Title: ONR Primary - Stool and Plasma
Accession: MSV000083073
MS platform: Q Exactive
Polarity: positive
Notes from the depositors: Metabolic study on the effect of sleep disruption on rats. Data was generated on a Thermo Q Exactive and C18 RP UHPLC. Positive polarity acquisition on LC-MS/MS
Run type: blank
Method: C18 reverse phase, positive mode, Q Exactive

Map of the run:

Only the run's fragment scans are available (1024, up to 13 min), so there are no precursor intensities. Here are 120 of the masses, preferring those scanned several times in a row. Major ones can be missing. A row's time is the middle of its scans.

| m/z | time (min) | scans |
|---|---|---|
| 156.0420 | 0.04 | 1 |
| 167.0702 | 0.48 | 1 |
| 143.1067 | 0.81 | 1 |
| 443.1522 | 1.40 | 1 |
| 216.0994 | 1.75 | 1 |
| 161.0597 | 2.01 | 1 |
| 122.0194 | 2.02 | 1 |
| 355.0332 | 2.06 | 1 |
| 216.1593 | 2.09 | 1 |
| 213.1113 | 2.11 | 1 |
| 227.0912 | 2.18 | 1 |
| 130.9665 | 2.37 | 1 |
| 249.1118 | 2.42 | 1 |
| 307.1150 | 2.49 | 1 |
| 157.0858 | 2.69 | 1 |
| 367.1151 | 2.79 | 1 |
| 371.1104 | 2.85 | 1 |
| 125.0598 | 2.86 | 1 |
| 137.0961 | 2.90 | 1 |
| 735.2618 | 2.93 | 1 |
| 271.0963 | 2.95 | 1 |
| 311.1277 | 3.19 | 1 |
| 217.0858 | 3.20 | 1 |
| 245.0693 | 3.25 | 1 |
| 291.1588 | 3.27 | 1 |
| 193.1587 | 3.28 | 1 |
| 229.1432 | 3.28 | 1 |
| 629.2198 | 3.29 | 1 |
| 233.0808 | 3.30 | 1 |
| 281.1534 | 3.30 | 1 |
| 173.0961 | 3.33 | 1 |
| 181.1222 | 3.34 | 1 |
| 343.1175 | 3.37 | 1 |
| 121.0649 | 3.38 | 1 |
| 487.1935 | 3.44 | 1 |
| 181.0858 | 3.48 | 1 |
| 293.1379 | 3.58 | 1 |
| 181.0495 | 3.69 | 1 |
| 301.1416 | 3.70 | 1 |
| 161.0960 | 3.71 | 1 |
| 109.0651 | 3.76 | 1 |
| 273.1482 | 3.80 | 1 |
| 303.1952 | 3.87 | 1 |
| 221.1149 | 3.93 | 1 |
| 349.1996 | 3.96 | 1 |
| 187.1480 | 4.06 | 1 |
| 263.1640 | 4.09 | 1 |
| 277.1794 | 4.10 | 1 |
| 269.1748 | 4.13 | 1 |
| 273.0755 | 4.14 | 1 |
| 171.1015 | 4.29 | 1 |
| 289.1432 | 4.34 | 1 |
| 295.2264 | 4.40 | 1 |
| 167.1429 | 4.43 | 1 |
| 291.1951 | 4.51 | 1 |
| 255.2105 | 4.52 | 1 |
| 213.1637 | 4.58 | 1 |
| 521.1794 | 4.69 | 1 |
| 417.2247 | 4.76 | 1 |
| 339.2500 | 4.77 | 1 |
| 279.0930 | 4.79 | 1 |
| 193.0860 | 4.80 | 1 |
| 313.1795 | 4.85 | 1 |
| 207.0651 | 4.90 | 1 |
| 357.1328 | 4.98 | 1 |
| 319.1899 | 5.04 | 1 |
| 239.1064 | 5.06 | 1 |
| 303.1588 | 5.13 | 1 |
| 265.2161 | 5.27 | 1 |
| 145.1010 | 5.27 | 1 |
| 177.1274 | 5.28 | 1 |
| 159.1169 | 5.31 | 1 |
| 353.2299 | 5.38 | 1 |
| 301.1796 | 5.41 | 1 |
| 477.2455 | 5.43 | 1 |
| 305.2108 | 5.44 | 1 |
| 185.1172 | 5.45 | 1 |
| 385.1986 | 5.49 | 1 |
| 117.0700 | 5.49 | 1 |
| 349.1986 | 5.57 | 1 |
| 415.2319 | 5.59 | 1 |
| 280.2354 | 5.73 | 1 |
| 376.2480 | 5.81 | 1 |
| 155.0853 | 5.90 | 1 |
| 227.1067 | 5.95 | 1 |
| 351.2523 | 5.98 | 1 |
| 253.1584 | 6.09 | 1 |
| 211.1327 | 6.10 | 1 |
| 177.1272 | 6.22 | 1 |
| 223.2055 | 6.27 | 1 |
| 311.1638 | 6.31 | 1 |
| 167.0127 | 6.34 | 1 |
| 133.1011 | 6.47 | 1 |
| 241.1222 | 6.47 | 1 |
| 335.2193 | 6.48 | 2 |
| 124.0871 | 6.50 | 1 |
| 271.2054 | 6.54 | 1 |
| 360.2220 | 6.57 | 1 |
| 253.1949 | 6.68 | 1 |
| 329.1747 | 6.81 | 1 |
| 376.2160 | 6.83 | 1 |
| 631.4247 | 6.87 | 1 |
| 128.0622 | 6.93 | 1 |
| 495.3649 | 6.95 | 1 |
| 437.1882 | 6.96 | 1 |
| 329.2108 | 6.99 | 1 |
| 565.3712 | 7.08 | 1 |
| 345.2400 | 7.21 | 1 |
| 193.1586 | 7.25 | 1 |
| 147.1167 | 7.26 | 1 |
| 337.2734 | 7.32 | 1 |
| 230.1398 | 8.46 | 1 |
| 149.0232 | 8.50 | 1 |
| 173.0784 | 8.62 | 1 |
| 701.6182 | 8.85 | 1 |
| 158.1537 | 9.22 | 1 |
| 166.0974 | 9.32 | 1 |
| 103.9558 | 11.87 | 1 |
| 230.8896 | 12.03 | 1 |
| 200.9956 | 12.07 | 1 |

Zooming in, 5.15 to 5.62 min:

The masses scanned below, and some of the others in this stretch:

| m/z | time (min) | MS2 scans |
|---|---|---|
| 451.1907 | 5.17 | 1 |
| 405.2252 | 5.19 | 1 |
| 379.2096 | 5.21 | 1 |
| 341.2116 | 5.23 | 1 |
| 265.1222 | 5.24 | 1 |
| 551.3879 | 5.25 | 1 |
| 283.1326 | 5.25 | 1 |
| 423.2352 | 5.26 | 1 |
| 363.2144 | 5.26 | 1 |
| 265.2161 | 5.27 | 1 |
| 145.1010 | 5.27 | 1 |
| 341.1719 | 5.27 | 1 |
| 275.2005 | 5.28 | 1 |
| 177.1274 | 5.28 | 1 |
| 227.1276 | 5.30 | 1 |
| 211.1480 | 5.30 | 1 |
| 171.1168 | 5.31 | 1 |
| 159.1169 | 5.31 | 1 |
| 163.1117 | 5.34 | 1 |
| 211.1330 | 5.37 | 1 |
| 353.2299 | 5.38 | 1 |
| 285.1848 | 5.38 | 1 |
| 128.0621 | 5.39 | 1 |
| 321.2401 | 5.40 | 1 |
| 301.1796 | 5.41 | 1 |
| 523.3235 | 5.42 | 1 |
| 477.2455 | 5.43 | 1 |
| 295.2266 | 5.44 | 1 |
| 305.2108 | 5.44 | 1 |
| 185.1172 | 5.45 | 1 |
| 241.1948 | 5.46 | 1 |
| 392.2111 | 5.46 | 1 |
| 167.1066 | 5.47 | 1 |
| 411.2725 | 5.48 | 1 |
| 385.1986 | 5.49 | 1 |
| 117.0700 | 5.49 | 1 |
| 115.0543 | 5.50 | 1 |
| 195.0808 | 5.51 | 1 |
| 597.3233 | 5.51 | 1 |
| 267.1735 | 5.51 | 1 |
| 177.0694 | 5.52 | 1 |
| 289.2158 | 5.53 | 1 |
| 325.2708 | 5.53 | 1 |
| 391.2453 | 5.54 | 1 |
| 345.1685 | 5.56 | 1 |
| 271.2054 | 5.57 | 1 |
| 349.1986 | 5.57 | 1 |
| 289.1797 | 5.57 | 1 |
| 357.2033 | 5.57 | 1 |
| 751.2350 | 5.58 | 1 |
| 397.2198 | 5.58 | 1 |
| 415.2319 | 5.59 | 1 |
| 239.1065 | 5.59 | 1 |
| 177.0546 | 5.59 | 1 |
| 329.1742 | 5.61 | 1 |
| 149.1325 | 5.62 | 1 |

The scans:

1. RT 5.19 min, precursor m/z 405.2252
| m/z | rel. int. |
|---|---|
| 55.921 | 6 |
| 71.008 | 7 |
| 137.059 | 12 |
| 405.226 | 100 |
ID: Best ion formula, uncertain: C21H34NaO6+. A better scan would help confirm this.

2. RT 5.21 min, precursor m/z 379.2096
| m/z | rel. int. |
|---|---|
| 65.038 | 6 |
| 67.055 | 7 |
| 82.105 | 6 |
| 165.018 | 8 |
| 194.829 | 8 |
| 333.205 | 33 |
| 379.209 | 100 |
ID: Neutral losses: CH2O2 to 333.205. By mass alone: 165.018 C8H5O4+. Formula: undetermined. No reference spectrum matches.

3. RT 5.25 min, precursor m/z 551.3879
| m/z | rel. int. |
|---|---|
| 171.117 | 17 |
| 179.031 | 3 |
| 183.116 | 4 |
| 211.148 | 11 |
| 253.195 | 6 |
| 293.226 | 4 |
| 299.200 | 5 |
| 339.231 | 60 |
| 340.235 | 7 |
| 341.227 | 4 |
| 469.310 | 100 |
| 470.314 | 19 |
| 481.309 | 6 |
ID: Candidate ion formulas, none certain: C31H55N2O4S+ 0.09. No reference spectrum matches.

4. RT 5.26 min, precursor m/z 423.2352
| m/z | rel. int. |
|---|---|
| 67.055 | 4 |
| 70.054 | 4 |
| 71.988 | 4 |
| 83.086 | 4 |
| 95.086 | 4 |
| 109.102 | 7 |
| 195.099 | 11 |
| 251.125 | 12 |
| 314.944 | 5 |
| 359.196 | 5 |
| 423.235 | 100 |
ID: Best ion formula, uncertain: C21H36NaO7+.
Peaks:
  67.055: C5H7+
  83.086: C6H11+
  95.086: C7H11+
  109.102: C8H13+
  195.099: C9H16NaO3+
  251.125: C12H20NaO4+ (loss of C9H16O3)
  423.235: C21H36NaO7+ (precursor)

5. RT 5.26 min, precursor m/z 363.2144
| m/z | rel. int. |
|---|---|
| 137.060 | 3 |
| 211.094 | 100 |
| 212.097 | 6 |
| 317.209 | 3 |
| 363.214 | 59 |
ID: Best ion formula, uncertain: C19H32NaO5+. May be an in-source fragment.
Peaks:
  211.094: C9H16NaO4+ (loss of C10H16O)
  363.214: C19H32NaO5+ (precursor)

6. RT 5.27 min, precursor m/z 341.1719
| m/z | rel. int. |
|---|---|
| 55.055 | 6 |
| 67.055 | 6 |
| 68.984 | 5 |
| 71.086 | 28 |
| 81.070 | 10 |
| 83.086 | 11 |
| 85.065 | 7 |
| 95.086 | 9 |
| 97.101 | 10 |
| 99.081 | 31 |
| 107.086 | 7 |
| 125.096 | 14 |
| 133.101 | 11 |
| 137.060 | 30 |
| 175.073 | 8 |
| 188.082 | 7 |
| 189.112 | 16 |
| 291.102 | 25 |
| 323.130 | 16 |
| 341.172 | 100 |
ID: Best ion formula, uncertain: C19H26NaO4+. A better scan would help confirm this.
Peaks:
  55.055: C4H7+
  67.055: C5H7+
  71.086: C5H11+
  81.070: C6H9+
  83.086: C6H11+
  85.065: C5H9O+
  95.086: C7H11+
  97.101: C7H13+
  99.081: C6H11O+
  107.086: C8H11+
  125.096: C8H13O+
  133.101: C10H13+
  137.060: C8H9O2+
  175.073: C9H12NaO2+ (loss of C10H14O2)
  189.112: C9H17O4+ (loss of C10H9Na)
  341.172: C19H26NaO4+ (precursor)

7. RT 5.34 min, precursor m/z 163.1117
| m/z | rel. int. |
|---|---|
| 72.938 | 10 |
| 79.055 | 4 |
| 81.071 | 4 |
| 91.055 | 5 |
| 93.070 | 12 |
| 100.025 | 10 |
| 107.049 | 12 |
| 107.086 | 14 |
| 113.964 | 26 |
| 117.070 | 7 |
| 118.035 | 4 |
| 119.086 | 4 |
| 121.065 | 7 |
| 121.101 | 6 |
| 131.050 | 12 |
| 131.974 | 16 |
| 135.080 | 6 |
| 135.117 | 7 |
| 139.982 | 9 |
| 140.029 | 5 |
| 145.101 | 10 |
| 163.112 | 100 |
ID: The ion is C11H15O+.
Peaks:
  79.055: C6H7+ (loss of C5H8O)
  81.071: C6H9+ (loss of C5H6O)
  91.055: C7H7+ (loss of C4H8O)
  93.070: C7H9+ (loss of C4H6O)
  107.049: C7H7O+ (loss of C4H8)
  107.086: C8H11+ (loss of C3H4O)
  117.070: C9H9+ (loss of C2H6O)
  119.086: C9H11+ (loss of C2H4O)
  121.065: C8H9O+ (loss of C3H6)
  121.101: C9H13+ (loss of C2H2O)
  135.080: C9H11O+ (loss of C2H4)
  135.117: C10H15+ (loss of CO)
  145.101: C11H13+ (loss of H2O)
  163.112: C11H15O+ (precursor)

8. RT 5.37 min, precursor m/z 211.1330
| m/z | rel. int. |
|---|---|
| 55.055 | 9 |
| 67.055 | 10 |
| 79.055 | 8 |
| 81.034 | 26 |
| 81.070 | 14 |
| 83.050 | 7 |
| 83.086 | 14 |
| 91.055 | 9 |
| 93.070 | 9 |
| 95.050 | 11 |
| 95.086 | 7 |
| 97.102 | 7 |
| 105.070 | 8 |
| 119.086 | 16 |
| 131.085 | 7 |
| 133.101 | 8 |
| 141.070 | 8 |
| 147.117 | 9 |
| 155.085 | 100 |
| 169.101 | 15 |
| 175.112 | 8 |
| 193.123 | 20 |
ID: The ion is C12H19O3+.

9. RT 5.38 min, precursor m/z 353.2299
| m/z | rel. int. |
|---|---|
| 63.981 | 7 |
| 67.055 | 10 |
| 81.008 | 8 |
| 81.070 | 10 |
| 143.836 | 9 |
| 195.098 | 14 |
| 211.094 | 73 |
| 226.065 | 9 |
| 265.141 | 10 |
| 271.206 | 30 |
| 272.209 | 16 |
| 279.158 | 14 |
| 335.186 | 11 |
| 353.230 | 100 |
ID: By mass alone: 81.070 C6H9+, 67.055 C5H7+. Formula: undetermined. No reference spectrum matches.

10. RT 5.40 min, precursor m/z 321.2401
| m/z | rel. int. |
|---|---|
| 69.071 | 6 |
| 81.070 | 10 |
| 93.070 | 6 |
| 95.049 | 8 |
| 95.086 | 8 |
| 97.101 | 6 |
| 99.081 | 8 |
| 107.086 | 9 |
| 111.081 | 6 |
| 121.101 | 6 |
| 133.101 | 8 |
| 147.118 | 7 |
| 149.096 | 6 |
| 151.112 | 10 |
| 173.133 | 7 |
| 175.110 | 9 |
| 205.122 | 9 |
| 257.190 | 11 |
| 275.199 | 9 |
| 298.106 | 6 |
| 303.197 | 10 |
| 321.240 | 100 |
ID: The ion is C18H34NaO3+. Another ion of the same compound would help confirm this.
Peaks:
  69.071: C5H9+
  81.070: C6H9+
  93.070: C7H9+
  95.049: C6H7O+
  95.086: C7H11+
  97.101: C7H13+
  99.081: C6H11O+
  107.086: C8H11+
  111.081: C7H11O+
  121.101: C9H13+
  133.101: C10H13+
  147.118: C11H15+
  149.096: C10H13O+
  151.112: C10H15O+
  173.133: C13H17+
  175.110: C10H16NaO+ (loss of C8H18O2)
  275.199: C16H28NaO2+ (loss of C2H6O)
  321.240: C18H34NaO3+ (precursor)

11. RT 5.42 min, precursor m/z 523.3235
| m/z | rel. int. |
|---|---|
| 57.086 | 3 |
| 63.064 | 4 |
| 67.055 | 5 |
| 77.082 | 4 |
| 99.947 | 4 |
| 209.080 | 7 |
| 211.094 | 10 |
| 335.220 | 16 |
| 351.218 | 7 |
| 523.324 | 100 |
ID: Ion C27H48NaO8+, likely [M+Na]+ of C27H48O8; structure open. A better scan would help confirm this.
Peaks:
  67.055: C5H7+
  209.080: C9H14NaO4+
  211.094: C9H16NaO4+
  335.220: C18H32NaO4+ (loss of C9H16O4)
  351.218: C20H31O5+
  523.324: C27H48NaO8+ (precursor)

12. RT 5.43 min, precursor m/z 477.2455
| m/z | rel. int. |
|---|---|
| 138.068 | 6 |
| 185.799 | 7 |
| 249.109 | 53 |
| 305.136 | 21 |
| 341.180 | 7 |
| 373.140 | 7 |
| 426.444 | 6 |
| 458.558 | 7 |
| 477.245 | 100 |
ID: Best ion formula, uncertain: C24H38NaO8+.

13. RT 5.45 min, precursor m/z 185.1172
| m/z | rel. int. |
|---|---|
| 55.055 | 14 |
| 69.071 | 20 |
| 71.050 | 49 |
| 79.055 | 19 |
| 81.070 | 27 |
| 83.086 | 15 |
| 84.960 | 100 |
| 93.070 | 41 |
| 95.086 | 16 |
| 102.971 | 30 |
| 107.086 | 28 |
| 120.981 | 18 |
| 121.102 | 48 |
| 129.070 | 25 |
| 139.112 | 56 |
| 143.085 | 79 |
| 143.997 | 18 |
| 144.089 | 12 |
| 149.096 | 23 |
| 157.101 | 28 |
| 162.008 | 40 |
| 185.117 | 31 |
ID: The ion is C10H17O3+.
Peaks:
  55.055: C4H7+ (loss of C6H10O3)
  69.071: C5H9+ (loss of C5H8O3)
  71.050: C4H7O+ (loss of C6H10O2)
  79.055: C6H7+ (loss of C4H10O3)
  81.070: C6H9+ (loss of C4H8O3)
  83.086: C6H11+ (loss of C4H6O3)
  93.070: C7H9+ (loss of C3H8O3)
  95.086: C7H11+ (loss of C3H6O3)
  107.086: C8H11+ (loss of C2H6O3)
  121.102: C9H13+ (loss of CH2O2 + H2O)
  139.112: C9H15O+ (loss of CH2O2)
  149.096: C10H13O+ (loss of 2 H2O)
  185.117: C10H17O3+ (precursor)
Ranked candidates:
  Sebacic acid, O=C(O)CCCCCCCCC(=O)O as [M+H-H2O]+: 0.28
  oxacycloundecane-2,4-dione, O=C1CCCCCCCOC(=O)C1 as [M+H]+: 0.09
  oxacycloundecane-2,3-dione, O=C1CCCCCCCCOC1=O as [M+H]+: 0.03
  not listed: 0.60

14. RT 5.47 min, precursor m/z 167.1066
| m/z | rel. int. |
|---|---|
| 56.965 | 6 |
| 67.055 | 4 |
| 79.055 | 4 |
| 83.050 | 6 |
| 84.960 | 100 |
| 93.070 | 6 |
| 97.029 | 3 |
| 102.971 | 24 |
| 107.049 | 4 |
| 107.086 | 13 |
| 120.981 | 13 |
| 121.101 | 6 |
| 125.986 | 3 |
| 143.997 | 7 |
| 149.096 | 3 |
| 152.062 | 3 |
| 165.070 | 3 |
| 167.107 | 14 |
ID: The ion is C10H15O2+. Much of the strong signal is not assigned to this ion.

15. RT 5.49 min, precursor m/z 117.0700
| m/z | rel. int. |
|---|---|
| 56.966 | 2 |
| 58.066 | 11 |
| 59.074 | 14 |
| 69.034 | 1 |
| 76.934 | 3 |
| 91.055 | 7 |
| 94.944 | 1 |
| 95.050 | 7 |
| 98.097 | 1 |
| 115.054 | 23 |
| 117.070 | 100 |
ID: The ion is C9H9+. May be an in-source fragment.

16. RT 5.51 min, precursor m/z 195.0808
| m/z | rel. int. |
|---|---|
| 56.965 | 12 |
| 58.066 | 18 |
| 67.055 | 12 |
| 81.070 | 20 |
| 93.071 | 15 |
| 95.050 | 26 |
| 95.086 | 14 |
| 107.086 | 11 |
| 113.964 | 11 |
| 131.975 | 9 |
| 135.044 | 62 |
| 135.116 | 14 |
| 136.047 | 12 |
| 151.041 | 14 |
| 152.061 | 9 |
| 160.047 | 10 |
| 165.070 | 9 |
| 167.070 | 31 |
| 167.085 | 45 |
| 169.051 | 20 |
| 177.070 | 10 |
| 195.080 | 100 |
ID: Best ion formula, uncertain: C14H11O+.

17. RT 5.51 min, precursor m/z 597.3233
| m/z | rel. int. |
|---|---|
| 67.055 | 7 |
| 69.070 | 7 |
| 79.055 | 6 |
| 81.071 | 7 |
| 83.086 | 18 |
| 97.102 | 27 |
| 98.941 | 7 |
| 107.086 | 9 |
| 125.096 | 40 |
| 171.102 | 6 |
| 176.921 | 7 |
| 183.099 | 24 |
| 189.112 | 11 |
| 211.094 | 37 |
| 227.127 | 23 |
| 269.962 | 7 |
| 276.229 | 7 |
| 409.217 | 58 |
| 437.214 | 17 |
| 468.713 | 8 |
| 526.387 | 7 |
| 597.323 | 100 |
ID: Best ion formula, uncertain: C29H50NaO11+.
Peaks:
  67.055: C5H7+
  69.070: C5H9+
  79.055: C6H7+
  81.071: C6H9+
  83.086: C6H11+
  97.102: C7H13+
  107.086: C8H11+
  125.096: C8H13O+
  171.102: C9H15O3+
  183.099: C8H16NaO3+
  189.112: C9H17O4+
  211.094: C9H16NaO4+
  597.323: C29H50NaO11+ (precursor)

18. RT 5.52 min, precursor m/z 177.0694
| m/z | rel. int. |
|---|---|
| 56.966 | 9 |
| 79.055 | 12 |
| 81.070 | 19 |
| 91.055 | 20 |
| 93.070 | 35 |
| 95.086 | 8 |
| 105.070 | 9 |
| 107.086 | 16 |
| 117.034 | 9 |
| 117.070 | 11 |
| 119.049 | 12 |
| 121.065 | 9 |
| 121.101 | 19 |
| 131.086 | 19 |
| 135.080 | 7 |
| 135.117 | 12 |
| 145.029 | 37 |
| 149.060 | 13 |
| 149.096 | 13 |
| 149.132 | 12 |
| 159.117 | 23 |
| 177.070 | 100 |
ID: Best ion formula, uncertain: C14H9+. Another ion of the same compound would help confirm this.

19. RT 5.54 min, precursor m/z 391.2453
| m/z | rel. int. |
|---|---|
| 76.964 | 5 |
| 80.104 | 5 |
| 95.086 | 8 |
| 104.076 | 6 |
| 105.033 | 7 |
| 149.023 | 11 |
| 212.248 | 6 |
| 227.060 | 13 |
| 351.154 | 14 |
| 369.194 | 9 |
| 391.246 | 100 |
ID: Best ion formula, uncertain: C21H36NaO5+. Another ion of the same compound would help confirm this.

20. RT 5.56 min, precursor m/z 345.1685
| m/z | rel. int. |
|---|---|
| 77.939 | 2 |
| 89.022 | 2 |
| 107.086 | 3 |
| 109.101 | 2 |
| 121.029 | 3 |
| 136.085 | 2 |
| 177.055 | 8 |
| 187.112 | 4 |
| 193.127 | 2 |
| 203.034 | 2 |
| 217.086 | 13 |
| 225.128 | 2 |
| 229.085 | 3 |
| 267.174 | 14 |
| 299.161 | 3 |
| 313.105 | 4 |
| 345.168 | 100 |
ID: By mass alone: 109.101 C8H13+, 107.086 C8H11+. Formula: undetermined. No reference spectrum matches.

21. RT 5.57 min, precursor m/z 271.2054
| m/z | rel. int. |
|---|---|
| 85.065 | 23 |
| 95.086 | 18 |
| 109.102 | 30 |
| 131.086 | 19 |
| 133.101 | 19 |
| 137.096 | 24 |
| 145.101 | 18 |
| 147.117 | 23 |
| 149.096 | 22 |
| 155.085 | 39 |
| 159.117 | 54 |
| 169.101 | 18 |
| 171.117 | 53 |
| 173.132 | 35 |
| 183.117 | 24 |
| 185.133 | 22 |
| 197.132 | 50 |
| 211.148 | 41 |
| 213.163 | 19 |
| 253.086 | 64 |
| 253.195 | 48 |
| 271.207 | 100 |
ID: The ion is C19H27O+.
Peaks:
  85.065: C5H9O+ (loss of C14H18)
  95.086: C7H11+ (loss of C12H16O)
  109.102: C8H13+ (loss of C11H14O)
  131.086: C10H11+ (loss of C9H16O)
  133.101: C10H13+ (loss of C9H14O)
  137.096: C9H13O+ (loss of C10H14)
  145.101: C11H13+ (loss of C8H14O)
  147.117: C11H15+ (loss of C8H12O)
  149.096: C10H13O+ (loss of C9H14)
  155.085: C12H11+ (loss of C7H16O)
  159.117: C12H15+ (loss of C7H12O)
  169.101: C13H13+ (loss of C6H14O)
  171.117: C13H15+ (loss of C6H12O)
  173.132: C13H17+ (loss of C6H10O)
  183.117: C14H15+ (loss of C5H12O)
  185.133: C14H17+ (loss of C5H10O)
  197.132: C15H17+ (loss of C4H10O)
  211.148: C16H19+ (loss of C3H8O)
  213.163: C16H21+ (loss of C3H6O)
  253.195: C19H25+ (loss of H2O)
  271.207: C19H27O+ (precursor)

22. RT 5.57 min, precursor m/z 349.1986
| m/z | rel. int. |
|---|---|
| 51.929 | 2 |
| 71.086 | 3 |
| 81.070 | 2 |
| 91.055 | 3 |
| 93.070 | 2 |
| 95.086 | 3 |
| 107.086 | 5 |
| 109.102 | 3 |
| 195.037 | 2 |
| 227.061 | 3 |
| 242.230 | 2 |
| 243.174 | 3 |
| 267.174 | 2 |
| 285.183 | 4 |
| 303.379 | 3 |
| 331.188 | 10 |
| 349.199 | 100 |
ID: Best ion formula, uncertain: C18H30NaO5+.
Peaks:
  71.086: C5H11+
  81.070: C6H9+
  91.055: C7H7+
  93.070: C7H9+
  95.086: C7H11+
  107.086: C8H11+
  109.102: C8H13+
  243.174: C17H23O+
  285.183: C17H26NaO2+ (loss of CH2O2 + H2O)
  331.188: C18H28NaO4+ (loss of H2O)
  349.199: C18H30NaO5+ (precursor)

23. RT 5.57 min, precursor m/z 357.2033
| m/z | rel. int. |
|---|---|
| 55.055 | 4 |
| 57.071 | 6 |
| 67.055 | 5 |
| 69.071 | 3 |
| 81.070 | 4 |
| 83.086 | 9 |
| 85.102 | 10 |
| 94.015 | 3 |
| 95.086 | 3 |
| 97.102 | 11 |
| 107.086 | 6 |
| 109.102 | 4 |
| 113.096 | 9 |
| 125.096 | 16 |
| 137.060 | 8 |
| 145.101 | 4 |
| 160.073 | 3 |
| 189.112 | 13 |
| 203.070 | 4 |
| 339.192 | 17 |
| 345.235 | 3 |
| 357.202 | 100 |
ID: By mass alone: 145.101 C11H13+, 137.060 C8H9O2+, 125.096 C8H13O+, 113.096 C7H13O+, 109.102 C8H13+, 107.086 C8H11+, 97.102 C7H13+, 85.102 C6H13+, 81.070 C6H9+. Formula: undetermined. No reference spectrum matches.

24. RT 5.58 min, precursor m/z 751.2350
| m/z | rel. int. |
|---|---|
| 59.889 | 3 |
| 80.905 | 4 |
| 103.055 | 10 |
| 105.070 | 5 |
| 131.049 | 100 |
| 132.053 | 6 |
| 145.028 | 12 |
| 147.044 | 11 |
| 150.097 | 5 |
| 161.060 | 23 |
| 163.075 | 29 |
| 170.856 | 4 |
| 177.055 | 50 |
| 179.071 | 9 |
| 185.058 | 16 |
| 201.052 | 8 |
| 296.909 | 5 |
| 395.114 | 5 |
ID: Ion C40H40NaO13+, likely [M+Na]+ of C40H40O13; structure open.
Peaks:
  103.055: C8H7+
  105.070: C8H9+
  131.049: C9H7O+
  145.028: C9H5O2+
  147.044: C9H7O2+
  161.060: C10H9O2+
  163.075: C10H11O2+
  177.055: C10H9O3+
  179.071: C10H11O3+
  185.058: C10H10NaO2+
  201.052: C10H10NaO3+
  395.114: C22H19O7+
Ranked candidates for C40H40O13 [M+Na]+:
  COc1cc(C=CC(=O)OCC=Cc2ccc(OC(COC(=O)C=Cc3ccc(O)c(OC)c3)C(O)c3ccc(O)c(OC)c3)c(OC)c2)ccc1O (in silico): 0.19
  not listed: 0.81

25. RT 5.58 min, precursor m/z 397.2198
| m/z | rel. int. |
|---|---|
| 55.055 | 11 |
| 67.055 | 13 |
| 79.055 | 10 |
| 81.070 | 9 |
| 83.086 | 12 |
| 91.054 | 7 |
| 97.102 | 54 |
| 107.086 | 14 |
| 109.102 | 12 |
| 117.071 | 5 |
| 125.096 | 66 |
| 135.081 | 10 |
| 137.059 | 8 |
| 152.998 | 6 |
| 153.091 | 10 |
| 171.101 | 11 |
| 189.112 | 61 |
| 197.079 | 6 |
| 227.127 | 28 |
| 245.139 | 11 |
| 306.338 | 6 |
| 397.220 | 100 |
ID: By mass alone: 171.101 C9H15O3+, 135.081 C9H11O+, 125.096 C8H13O+, 109.102 C8H13+, 107.086 C8H11+, 97.102 C7H13+, 91.054 C7H7+, 81.070 C6H9+, 79.055 C6H7+. Candidate ion formulas, none certain: C19H34NaO7+ 0.15. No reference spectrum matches.

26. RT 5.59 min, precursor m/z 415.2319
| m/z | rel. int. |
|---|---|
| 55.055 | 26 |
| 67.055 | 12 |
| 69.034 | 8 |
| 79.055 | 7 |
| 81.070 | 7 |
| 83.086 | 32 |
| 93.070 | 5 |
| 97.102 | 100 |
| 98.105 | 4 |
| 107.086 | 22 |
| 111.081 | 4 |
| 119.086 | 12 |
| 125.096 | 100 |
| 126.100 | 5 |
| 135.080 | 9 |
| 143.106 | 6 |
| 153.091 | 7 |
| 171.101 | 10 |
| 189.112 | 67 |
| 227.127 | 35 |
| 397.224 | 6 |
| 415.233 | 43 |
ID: The ion is C21H35O8+.
Peaks:
  55.055: C4H7+
  67.055: C5H7+
  69.034: C4H5O+
  79.055: C6H7+
  81.070: C6H9+
  83.086: C6H11+
  93.070: C7H9+
  97.102: C7H13+
  107.086: C8H11+
  111.081: C7H11O+
  119.086: C9H11+
  125.096: C8H13O+
  135.080: C9H11O+
  143.106: C8H15O2+
  153.091: C9H13O2+
  171.101: C9H15O3+
  189.112: C9H17O4+
  227.127: C12H19O4+ (loss of C9H16O4)
  415.233: C21H35O8+ (precursor)

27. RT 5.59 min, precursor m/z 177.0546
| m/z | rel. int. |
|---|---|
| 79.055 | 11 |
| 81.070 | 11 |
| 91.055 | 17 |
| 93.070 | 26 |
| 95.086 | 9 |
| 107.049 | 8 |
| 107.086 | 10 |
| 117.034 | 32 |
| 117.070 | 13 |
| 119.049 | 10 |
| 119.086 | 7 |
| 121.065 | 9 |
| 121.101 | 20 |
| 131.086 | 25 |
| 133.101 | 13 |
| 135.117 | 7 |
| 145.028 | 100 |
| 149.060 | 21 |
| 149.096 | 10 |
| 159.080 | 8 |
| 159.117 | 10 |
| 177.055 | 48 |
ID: Ion C10H9O3+, likely [M+H]+ of C10H8O3; structure open.
Peaks:
  79.055: C6H7+ (loss of C4H2O3)
  91.055: C7H7+ (loss of C3H2O3)
  93.070: C7H9+ (loss of C3O3)
  107.049: C7H7O+ (loss of C3H2O2)
  117.034: C8H5O+ (loss of C2H4O2)
  119.049: C8H7O+ (loss of C2H2O2)
  121.065: C8H9O+ (loss of C2O2)
  145.028: C9H5O2+ (loss of CH4O)
  149.060: C9H9O2+ (loss of CO)
  177.055: C10H9O3+ (precursor)

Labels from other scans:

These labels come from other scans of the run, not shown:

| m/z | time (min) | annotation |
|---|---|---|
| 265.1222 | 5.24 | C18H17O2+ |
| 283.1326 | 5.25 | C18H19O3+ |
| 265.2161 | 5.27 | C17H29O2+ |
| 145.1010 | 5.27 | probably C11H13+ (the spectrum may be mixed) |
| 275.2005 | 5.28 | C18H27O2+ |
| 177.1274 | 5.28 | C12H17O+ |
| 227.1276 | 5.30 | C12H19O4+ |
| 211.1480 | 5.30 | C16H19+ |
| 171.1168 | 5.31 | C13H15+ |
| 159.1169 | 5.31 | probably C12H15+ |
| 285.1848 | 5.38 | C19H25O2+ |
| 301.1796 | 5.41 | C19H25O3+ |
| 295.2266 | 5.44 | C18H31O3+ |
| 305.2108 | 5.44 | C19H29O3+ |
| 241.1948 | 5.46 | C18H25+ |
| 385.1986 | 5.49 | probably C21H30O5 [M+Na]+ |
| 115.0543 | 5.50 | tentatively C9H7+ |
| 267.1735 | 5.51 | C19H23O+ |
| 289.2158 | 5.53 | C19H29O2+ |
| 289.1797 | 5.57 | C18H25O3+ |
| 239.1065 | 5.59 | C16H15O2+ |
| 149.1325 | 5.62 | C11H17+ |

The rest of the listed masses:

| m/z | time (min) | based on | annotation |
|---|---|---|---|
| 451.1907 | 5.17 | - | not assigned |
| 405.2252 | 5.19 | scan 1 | tentatively C21H34NaO6+ |
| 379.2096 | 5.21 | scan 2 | not assigned |
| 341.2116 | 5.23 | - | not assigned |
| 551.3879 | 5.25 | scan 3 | not assigned |
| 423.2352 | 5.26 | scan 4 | tentatively C21H36NaO7+ |
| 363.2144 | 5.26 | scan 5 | tentatively C19H32NaO5+ |
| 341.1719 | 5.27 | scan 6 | tentatively C19H26NaO4+ |
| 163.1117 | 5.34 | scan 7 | C11H15O+ |
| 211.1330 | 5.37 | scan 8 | probably C12H19O3+ |
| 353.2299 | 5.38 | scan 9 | not assigned |
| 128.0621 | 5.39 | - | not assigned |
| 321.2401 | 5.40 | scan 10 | probably C18H34NaO3+ |
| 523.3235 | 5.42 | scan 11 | probably C27H48O8 [M+Na]+ |
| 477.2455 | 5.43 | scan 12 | tentatively C24H38NaO8+ |
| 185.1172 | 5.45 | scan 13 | C10H17O3+ |
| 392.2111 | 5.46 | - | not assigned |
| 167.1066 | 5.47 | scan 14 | probably C10H15O2+ (the spectrum may be mixed) |
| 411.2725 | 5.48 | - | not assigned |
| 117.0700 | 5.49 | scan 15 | probably C9H9+ |
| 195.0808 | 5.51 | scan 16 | tentatively C14H11O+ |
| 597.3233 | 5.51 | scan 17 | tentatively C29H50NaO11+ |
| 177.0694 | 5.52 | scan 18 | tentatively C14H9+ |
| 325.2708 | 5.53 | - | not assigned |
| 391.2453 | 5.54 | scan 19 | tentatively C21H36NaO5+ |
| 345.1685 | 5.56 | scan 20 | not assigned |
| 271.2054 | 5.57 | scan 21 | C19H27O+ |
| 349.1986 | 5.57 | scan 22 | tentatively C18H30NaO5+ |
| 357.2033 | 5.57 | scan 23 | not assigned |
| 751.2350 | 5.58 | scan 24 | probably C40H40O13 [M+Na]+ |
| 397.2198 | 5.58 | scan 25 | not assigned |
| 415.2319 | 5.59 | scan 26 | C21H35O8+ |
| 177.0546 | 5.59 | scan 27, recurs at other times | probably C10H8O3 [M+H]+ (perhaps background, or a peak's tail) |
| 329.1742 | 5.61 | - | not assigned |